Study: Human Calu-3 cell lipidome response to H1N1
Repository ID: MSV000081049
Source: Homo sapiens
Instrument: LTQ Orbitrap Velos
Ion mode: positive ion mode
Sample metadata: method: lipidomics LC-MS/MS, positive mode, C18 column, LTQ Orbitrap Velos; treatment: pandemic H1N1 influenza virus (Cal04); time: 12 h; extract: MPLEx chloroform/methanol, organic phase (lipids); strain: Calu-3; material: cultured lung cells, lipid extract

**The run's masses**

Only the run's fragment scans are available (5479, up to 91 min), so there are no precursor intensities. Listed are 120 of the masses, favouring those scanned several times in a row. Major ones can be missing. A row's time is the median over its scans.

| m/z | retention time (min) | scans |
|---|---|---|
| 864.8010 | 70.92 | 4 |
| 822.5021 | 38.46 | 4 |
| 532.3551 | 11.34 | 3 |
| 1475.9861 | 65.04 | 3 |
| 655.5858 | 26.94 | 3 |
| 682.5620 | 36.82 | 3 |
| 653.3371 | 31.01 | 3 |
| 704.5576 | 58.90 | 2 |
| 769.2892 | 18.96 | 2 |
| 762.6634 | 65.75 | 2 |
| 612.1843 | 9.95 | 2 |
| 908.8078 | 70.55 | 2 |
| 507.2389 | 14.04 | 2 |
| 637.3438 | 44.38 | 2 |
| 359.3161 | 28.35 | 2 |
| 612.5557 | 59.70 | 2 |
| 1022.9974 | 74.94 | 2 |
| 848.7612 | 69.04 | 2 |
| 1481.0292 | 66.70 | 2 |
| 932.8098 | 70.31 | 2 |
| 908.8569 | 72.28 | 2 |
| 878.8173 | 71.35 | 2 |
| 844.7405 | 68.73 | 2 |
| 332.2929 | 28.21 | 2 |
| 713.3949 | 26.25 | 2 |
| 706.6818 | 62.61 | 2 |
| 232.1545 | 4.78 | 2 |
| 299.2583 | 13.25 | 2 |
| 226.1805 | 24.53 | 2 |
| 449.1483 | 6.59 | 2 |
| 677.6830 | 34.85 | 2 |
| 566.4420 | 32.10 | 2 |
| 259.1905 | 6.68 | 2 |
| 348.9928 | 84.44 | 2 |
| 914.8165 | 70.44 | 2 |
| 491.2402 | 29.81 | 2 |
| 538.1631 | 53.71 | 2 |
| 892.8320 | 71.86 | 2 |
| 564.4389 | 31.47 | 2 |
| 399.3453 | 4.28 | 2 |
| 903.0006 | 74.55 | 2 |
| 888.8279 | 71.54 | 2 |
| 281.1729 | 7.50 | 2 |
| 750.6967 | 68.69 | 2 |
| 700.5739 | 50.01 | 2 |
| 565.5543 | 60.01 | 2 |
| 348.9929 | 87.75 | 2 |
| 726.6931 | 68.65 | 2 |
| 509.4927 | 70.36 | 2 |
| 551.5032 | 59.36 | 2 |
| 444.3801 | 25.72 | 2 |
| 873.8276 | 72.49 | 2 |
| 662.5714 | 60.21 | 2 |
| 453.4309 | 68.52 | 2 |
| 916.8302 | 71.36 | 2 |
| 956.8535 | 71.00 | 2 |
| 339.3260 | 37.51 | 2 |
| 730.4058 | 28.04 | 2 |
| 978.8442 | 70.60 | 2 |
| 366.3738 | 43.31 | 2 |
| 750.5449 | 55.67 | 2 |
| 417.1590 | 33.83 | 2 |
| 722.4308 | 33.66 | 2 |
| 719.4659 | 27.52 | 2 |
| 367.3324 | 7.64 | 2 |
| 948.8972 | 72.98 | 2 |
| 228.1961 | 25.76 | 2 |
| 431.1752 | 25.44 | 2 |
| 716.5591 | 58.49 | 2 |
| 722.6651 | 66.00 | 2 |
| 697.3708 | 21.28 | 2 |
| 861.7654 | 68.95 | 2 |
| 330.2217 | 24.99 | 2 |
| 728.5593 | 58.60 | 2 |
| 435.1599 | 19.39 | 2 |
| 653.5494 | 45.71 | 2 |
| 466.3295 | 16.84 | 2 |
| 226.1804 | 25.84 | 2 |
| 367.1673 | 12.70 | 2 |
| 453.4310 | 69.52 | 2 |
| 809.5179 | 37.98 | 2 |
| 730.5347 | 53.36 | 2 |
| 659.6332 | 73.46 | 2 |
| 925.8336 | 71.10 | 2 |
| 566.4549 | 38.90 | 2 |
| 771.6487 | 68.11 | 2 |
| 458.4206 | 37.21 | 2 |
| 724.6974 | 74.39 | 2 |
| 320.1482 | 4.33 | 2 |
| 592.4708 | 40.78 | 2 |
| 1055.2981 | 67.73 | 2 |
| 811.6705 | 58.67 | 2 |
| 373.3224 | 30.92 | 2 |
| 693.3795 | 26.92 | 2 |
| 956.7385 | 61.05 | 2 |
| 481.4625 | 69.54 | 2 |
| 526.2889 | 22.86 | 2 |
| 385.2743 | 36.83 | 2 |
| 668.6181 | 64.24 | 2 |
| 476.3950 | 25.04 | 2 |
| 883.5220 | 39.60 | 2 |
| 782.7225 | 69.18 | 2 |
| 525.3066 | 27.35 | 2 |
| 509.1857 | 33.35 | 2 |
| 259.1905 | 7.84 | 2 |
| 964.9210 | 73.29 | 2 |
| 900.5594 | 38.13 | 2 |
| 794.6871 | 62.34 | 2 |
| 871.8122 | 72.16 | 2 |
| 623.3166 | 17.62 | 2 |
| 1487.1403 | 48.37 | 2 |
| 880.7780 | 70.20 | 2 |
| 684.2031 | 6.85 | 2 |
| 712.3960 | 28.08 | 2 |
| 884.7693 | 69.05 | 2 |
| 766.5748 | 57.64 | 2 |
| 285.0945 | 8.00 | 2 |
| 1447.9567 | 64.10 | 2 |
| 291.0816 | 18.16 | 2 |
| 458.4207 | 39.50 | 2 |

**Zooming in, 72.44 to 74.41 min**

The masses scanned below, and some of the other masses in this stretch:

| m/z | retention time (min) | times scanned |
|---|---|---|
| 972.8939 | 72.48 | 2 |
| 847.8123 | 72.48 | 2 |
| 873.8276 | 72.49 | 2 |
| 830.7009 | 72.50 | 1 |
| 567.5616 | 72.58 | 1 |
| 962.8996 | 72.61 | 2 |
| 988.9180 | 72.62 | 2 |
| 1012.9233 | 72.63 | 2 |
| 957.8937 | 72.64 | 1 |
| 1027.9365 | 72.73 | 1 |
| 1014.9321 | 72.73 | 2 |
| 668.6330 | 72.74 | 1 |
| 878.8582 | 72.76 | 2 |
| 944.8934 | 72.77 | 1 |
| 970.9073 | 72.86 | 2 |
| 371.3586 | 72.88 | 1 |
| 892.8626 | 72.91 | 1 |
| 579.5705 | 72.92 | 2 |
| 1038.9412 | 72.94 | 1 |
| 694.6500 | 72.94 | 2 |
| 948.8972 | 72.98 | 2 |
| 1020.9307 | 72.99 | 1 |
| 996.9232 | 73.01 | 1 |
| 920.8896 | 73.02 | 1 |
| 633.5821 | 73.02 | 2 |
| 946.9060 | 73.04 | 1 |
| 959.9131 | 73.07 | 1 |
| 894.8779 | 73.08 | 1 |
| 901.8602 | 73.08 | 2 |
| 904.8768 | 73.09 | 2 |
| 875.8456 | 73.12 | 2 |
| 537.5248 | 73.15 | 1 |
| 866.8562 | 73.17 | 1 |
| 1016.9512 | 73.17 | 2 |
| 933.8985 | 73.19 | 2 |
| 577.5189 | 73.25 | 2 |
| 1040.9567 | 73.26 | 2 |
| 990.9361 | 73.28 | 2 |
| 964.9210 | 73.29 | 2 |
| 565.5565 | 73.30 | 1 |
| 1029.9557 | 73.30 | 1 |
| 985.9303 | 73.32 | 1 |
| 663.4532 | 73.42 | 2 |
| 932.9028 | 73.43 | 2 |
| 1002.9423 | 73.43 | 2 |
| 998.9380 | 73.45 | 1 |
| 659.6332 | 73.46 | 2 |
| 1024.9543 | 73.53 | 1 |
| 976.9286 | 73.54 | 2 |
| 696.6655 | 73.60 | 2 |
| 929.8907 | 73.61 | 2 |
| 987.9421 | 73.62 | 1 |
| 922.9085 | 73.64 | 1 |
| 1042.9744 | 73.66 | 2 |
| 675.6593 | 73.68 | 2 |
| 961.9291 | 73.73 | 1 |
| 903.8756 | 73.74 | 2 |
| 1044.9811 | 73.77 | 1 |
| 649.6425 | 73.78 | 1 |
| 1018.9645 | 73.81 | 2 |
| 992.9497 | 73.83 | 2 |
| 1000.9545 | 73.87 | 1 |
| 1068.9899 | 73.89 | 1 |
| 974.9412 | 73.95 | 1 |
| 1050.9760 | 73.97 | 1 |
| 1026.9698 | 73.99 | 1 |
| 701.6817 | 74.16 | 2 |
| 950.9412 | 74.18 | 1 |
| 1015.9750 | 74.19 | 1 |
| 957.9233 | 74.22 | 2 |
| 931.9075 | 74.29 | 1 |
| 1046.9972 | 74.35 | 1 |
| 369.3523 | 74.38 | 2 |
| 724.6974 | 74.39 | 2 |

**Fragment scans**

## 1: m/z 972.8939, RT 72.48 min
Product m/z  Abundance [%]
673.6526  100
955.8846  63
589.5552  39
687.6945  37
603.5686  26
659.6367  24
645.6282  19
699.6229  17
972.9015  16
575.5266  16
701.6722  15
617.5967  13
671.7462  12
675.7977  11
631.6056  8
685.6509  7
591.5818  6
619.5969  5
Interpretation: Best ion formula, uncertain: C62H118NO6+.
Peaks: 972.9015 = C62H118NO6+ (precursor) | 701.6722 = C46H87NO3+• | 685.6509 = C46H85O3+ | 673.6526 = C45H85O3+ | 671.7462 = C48H95+ | 659.6367 = C44H83O3+ | 631.6056 = C42H79O3+ | 603.5686 = C40H75O3+ | 589.5552 = C39H73O3+ | 575.5266 = C34H71O6+

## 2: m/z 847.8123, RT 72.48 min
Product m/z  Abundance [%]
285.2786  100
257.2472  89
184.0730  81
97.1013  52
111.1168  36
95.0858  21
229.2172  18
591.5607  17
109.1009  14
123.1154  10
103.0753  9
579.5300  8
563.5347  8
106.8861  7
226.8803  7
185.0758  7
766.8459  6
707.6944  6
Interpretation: Low-mass fragments fit 111.1168 C8H15+, 109.1009 C8H13+, 97.1013 C7H13+, 95.0858 C7H11+.

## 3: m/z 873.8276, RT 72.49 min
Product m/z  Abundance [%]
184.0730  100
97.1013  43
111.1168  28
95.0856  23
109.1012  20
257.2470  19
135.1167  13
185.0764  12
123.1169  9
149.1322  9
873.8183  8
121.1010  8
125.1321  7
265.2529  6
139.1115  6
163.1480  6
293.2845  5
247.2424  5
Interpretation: Low-mass fragments fit 163.1480 C12H19+, 149.1322 C11H17+, 135.1167 C10H15+, 125.1321 C9H17+, 123.1169 C9H15+, 121.1010 C9H13+, 111.1168 C8H15+, 109.1012 C8H13+, 97.1013 C7H13+, 95.0856 C7H11+.

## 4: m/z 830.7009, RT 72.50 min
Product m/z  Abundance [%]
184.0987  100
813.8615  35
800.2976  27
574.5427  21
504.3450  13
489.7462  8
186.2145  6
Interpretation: Best ion formula, uncertain: C48H97NO7P+. This scan alone may not settle the call.

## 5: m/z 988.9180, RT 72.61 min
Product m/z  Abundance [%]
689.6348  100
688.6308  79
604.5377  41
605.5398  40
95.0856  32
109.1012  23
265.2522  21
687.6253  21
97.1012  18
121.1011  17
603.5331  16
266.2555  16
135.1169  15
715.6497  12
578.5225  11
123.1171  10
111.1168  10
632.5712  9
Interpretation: The ion is C63H120NO6+. What was isolated is the M+2 isotope of that ion. Confidence 0.93.

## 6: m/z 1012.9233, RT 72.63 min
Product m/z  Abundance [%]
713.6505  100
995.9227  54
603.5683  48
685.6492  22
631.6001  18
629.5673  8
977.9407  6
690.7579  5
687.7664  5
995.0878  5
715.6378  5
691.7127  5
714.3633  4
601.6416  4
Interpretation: Best ion formula, uncertain: C65H122NO6+. Confidence 0.76.
Peaks: 995.9227 = C65H121NO5+• | 691.7127 = C50H91+ | 685.6492 = C46H85O3+ | 631.6001 = C42H79O3+ | 603.5683 = C40H75O3+

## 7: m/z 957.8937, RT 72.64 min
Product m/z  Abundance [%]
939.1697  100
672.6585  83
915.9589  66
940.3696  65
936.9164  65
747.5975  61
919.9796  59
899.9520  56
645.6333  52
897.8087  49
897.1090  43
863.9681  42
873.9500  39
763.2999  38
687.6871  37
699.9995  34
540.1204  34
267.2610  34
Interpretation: Best ion formula, uncertain: C61H117N2O5+. Another ion of the same compound would help confirm this.

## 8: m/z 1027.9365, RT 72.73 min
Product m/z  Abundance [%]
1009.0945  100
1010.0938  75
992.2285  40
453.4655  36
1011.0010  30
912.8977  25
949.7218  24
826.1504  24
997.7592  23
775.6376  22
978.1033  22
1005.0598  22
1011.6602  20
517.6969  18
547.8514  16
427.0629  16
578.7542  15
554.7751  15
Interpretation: Best ion formula, uncertain: C65H123N2O6+. Another ion of the same compound would help confirm this.

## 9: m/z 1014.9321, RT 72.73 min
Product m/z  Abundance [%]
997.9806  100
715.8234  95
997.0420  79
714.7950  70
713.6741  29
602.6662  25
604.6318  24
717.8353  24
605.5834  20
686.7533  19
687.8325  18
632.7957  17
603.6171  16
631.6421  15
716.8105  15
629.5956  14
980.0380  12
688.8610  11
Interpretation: Best ion formula, uncertain: C65H122NO6+. What was isolated is the M+2 isotope of that ion.

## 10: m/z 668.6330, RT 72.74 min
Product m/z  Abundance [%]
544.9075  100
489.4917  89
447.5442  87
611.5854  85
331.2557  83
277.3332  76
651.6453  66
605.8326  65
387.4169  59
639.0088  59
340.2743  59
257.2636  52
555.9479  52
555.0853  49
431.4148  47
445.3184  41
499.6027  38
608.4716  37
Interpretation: Best ion formula, uncertain: C45H82NO2+. This scan alone may not settle the call.

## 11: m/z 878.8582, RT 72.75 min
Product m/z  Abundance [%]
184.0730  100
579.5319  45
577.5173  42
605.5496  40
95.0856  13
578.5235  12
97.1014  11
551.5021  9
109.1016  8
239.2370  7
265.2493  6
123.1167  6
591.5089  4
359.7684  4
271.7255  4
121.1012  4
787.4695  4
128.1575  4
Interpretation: Low-mass fragments fit 123.1167 C9H15+, 109.1016 C8H13+, 97.1014 C7H13+, 95.0856 C7H11+.

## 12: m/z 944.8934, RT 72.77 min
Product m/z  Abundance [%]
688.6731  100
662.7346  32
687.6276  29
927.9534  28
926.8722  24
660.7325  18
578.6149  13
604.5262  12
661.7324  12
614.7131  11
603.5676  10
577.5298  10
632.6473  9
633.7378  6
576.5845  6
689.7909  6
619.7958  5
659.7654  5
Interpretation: Best ion formula, uncertain: C61H116NO5+. What was isolated is the M+2 isotope of that ion.

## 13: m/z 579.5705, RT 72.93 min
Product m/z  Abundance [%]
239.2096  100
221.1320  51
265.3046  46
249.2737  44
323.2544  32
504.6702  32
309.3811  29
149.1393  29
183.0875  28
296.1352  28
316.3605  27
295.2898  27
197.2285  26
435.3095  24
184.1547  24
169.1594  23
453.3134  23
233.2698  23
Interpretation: Low-mass fragments fit 169.1594 C11H21O+, 149.1393 C5H17N4O+.

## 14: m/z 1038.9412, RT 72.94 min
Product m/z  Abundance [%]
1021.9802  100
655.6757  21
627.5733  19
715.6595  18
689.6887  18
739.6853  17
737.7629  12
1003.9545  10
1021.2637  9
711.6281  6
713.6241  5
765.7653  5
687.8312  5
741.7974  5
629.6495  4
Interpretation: Best ion formula, uncertain: C67H124NO6+.

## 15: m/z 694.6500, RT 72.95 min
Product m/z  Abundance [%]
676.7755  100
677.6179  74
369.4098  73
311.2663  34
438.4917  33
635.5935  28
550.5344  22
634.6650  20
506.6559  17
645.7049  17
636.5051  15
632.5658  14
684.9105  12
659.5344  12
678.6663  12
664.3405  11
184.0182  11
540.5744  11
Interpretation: Best ion formula, uncertain: C47H84NO2+. This scan alone may not settle the call.

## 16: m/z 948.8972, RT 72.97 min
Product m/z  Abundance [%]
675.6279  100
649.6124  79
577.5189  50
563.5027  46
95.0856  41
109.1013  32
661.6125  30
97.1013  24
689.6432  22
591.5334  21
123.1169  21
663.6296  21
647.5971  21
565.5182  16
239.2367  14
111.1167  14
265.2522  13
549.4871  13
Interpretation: Lipid: TG 57:1 (C60H114O6, [M+NH4]+).
Peaks: 689.6432 = C45H85O4+ | 675.6279 = C44H83O4+ | 663.6296 = C43H83O4+ | 661.6125 = C43H81O4+ | 649.6124 = C42H81O4+ | 647.5971 = C42H79O4+ | 591.5334 = C38H71O4+ | 577.5189 = C37H69O4+ | 565.5182 = C36H69O4+ | 563.5027 = C36H67O4+ | 549.4871 = C35H65O4+ | 265.2522 = C18H33O+ | 239.2367 = C16H31O+ | 123.1169 = C9H15+ | 111.1167 = C8H15+ | 109.1013 = C8H13+ | 97.1013 = C7H13+ | 95.0856 = C7H11+

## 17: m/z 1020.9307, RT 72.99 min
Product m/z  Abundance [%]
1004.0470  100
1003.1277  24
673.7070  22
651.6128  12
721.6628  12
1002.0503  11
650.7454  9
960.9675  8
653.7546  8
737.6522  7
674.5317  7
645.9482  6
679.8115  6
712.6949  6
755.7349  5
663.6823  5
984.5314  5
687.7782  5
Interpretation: Best ion formula, uncertain: C67H122NO5+. Another ion of the same compound would help confirm this.

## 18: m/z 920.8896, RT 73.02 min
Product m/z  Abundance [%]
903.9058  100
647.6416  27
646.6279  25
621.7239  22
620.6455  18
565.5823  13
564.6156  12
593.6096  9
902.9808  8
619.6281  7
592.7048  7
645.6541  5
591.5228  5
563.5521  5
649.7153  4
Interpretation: Best ion formula, uncertain: C59H116NO5+. What was isolated is the M+2 isotope of that ion.

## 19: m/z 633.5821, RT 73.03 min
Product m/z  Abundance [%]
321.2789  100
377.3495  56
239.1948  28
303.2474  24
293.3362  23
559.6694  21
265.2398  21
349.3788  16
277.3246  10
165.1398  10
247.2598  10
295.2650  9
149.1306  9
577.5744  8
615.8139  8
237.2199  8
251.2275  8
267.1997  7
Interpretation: Best ion formula, uncertain: C41H77O4+.

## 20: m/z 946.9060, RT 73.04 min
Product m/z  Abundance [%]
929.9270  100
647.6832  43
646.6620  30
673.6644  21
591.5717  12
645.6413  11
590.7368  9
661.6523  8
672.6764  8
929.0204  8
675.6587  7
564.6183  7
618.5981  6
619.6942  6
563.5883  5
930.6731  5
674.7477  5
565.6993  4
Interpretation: Best ion formula, uncertain: C61H118NO5+. What was isolated is the M+2 isotope of that ion.

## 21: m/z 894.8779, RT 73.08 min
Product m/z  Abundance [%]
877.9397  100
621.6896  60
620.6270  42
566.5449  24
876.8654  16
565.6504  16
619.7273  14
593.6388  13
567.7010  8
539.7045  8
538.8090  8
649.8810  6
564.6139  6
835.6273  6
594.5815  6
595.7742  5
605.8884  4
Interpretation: Best ion formula, uncertain: C57H114NO5+. What was isolated is the M+2 isotope of that ion.

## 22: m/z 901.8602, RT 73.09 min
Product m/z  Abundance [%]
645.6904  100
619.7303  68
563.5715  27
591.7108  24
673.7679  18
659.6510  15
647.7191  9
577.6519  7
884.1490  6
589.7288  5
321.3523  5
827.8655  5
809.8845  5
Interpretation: The ion is C59H113O5+. This scan alone may not settle the call.

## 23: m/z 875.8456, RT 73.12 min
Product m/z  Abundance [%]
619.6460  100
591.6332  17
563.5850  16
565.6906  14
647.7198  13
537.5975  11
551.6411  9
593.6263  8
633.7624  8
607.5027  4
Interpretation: The ion is C57H111O5+. This scan alone may not settle the call. Much of the strong signal is not assigned to this ion.

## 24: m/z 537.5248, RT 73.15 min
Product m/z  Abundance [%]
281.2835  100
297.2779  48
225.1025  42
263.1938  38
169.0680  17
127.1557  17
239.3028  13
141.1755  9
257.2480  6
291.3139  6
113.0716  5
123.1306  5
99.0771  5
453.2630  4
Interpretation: Best ion formula, uncertain: C35H69O3+. Confidence 0.55.
Possible structures for C35H68O3 [M+H]+ (probability): 2-oxononadecan-10-yl hexadecanoate, CCCCCCCCCCCCCCCC(=O)OC(CCCCCCCCC)CCCCCCCC(C)=O 10% | 2-oxononadecan-6-yl hexadecanoate, CCCCCCCCCCCCCCCC(=O)OC(CCCCCCCCCCCCC)CCCC(C)=O 6% | none of these 84%
Peaks: 297.2779 = C19H37O2+ | 281.2835 = C19H37O+ | 257.2480 = C16H33O2+

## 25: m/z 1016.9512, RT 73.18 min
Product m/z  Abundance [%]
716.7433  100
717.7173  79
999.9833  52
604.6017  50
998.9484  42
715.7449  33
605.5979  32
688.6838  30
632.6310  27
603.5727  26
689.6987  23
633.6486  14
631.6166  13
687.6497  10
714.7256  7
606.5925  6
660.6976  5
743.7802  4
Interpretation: Best ion formula, uncertain: C65H124NO6+. What was isolated is the M+2 isotope of that ion.

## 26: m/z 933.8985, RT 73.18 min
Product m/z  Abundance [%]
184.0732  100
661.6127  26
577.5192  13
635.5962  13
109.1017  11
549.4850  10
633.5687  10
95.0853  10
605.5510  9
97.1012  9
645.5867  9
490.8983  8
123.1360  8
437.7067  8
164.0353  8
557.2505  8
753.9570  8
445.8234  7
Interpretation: Low-mass fragments fit 109.1017 C8H13+, 97.1012 C7H13+, 95.0853 C7H11+.

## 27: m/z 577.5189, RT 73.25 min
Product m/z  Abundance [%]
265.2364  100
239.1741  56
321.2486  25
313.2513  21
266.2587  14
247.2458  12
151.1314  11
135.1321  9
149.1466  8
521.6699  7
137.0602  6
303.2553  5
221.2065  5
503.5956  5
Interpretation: The ion is C37H69O4+. This scan alone may not settle the call.

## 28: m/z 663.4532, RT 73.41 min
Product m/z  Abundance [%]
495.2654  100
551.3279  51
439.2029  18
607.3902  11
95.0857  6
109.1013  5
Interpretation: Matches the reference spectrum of Tris(2,4-di-tert-butylphenyl)phosphate. Formula C42H63O4P, ion [M+H]+, structure CC(C)(C)c1ccc(OP(=O)(Oc2ccc(C(C)(C)C)cc2C(C)(C)C)Oc2ccc(C(C)(C)C)cc2C(C)(C)C)c(C(C)(C)C)c1.
Peaks: 607.3902 = C38H56O4P+ (C4H8 lost) | 551.3279 = C34H48O4P+ | 495.2654 = C30H40O4P+ | 439.2029 = C26H32O4P+

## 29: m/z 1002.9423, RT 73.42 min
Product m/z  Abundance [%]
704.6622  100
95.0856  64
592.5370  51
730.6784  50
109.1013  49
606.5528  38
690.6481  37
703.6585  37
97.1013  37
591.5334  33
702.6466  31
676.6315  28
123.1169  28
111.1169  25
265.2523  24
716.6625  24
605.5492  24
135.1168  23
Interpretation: Level 3: TG 61:2 | C64H120O6 | [M+NH4]+.
Peaks: 703.6585 = C46H87O4+ | 605.5492 = C39H73O4+ | 591.5334 = C38H71O4+ | 265.2523 = C18H33O+ | 135.1168 = C10H15+ | 123.1169 = C9H15+ | 111.1169 = C8H15+ | 109.1013 = C8H13+ | 97.1013 = C7H13+ | 95.0856 = C7H11+

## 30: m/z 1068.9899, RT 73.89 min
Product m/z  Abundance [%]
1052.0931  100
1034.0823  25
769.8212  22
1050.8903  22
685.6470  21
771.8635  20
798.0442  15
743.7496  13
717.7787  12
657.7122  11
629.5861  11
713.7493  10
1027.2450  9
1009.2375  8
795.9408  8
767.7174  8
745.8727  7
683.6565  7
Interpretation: Best ion formula, uncertain: C69H130NO6+.

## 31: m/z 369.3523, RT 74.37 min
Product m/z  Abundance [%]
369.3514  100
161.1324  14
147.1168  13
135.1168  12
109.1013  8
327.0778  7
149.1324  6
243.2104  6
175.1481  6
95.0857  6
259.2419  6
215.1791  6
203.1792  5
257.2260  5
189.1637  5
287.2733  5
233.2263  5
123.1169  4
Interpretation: The ion is C27H45+. Confidence 1.00.
Peaks: 369.3514 = C27H45+ (precursor) | 287.2733 = C21H35+ (C6H10 lost) | 259.2419 = C19H31+ | 257.2260 = C19H29+ | 243.2104 = C18H27+ | 233.2263 = C17H29+ | 215.1791 = C16H23+ | 203.1792 = C15H23+ | 189.1637 = C14H21+ | 175.1481 = C13H19+ | 161.1324 = C12H17+ | 149.1324 = C11H17+ | 147.1168 = C11H15+ | 135.1168 = C10H15+ | 123.1169 = C9H15+ | 109.1013 = C8H13+ | 95.0857 = C7H11+

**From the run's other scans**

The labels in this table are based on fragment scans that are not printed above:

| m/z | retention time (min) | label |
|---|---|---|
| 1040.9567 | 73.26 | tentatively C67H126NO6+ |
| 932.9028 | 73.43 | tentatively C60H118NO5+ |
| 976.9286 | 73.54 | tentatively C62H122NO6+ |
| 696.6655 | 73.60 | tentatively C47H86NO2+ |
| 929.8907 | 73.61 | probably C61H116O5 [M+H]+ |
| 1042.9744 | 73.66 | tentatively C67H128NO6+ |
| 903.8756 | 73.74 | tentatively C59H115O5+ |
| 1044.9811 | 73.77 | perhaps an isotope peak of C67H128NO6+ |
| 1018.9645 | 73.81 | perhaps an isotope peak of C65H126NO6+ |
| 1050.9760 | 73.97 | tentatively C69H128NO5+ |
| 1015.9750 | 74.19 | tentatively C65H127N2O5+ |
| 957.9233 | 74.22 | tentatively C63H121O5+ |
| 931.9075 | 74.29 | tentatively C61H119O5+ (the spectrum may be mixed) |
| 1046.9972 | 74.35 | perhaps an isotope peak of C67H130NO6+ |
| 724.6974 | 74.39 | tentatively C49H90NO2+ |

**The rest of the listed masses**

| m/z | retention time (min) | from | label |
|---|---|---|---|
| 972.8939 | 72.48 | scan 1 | tentatively C62H118NO6+ |
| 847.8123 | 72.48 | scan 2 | not assigned |
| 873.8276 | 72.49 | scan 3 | not assigned |
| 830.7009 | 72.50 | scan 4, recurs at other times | tentatively C48H97NO7P+ (perhaps background, or a peak's tail) |
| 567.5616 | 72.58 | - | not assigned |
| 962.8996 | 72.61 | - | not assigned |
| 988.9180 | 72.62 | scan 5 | perhaps an isotope peak of C63H120NO6+ |
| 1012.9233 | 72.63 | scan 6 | tentatively C65H122NO6+ |
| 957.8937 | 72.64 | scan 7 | tentatively C61H117N2O5+ |
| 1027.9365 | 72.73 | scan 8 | tentatively C65H123N2O6+ |
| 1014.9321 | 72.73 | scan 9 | perhaps an isotope peak of C65H122NO6+ |
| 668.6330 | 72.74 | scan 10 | tentatively C45H82NO2+ |
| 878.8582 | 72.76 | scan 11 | not assigned |
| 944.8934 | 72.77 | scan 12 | perhaps an isotope peak of C61H116NO5+ |
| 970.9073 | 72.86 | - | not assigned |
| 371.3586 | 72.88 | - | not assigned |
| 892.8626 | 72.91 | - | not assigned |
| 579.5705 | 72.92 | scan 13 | not assigned |
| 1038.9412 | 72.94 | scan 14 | tentatively C67H124NO6+ |
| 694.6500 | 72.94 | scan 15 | tentatively C47H84NO2+ |
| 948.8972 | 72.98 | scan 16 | TG 57:1, C60H114O6 [M+NH4]+ |
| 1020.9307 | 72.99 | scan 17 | tentatively C67H122NO5+ |
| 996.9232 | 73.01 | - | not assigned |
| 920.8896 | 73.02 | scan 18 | perhaps an isotope peak of C59H116NO5+ |
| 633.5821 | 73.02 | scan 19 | tentatively C41H77O4+ |
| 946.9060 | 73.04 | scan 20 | perhaps an isotope peak of C61H118NO5+ |
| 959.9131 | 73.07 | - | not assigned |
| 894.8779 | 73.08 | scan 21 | perhaps an isotope peak of C57H114NO5+ |
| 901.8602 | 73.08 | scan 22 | probably C59H113O5+ |
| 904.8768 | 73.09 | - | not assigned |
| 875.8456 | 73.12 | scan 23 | probably C57H111O5+ (the spectrum may be mixed) |
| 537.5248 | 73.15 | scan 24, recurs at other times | tentatively C35H69O3+ (perhaps background, or a peak's tail) |
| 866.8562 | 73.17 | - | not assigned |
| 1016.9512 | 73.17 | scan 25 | perhaps an isotope peak of C65H124NO6+ |
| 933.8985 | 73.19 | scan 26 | not assigned |
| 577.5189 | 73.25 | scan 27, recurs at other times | probably C37H69O4+ (perhaps background, or a peak's tail) |
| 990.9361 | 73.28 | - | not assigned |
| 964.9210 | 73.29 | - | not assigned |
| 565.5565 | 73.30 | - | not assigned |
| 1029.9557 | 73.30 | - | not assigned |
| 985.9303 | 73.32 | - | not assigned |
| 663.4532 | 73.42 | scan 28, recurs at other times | putatively Tris(2,4-di-tert-butylphenyl)phosphate, C42H63O4P [M+H]+, usually a lab contaminant (perhaps background, or a peak's tail) |
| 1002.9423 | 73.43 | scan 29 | TG 61:2, C64H120O6 [M+NH4]+ |
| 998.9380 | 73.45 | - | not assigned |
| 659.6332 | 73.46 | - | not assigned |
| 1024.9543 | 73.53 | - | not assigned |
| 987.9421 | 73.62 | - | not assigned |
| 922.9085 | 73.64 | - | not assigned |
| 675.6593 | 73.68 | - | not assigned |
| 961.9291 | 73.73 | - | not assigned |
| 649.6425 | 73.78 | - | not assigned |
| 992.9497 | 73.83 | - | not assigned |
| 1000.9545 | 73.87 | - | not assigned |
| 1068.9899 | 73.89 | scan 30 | tentatively C69H130NO6+ |
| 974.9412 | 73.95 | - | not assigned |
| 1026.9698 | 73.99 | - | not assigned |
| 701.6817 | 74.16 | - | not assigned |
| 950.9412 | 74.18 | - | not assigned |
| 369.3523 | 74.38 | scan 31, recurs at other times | C27H45+ (perhaps background, or a peak's tail) |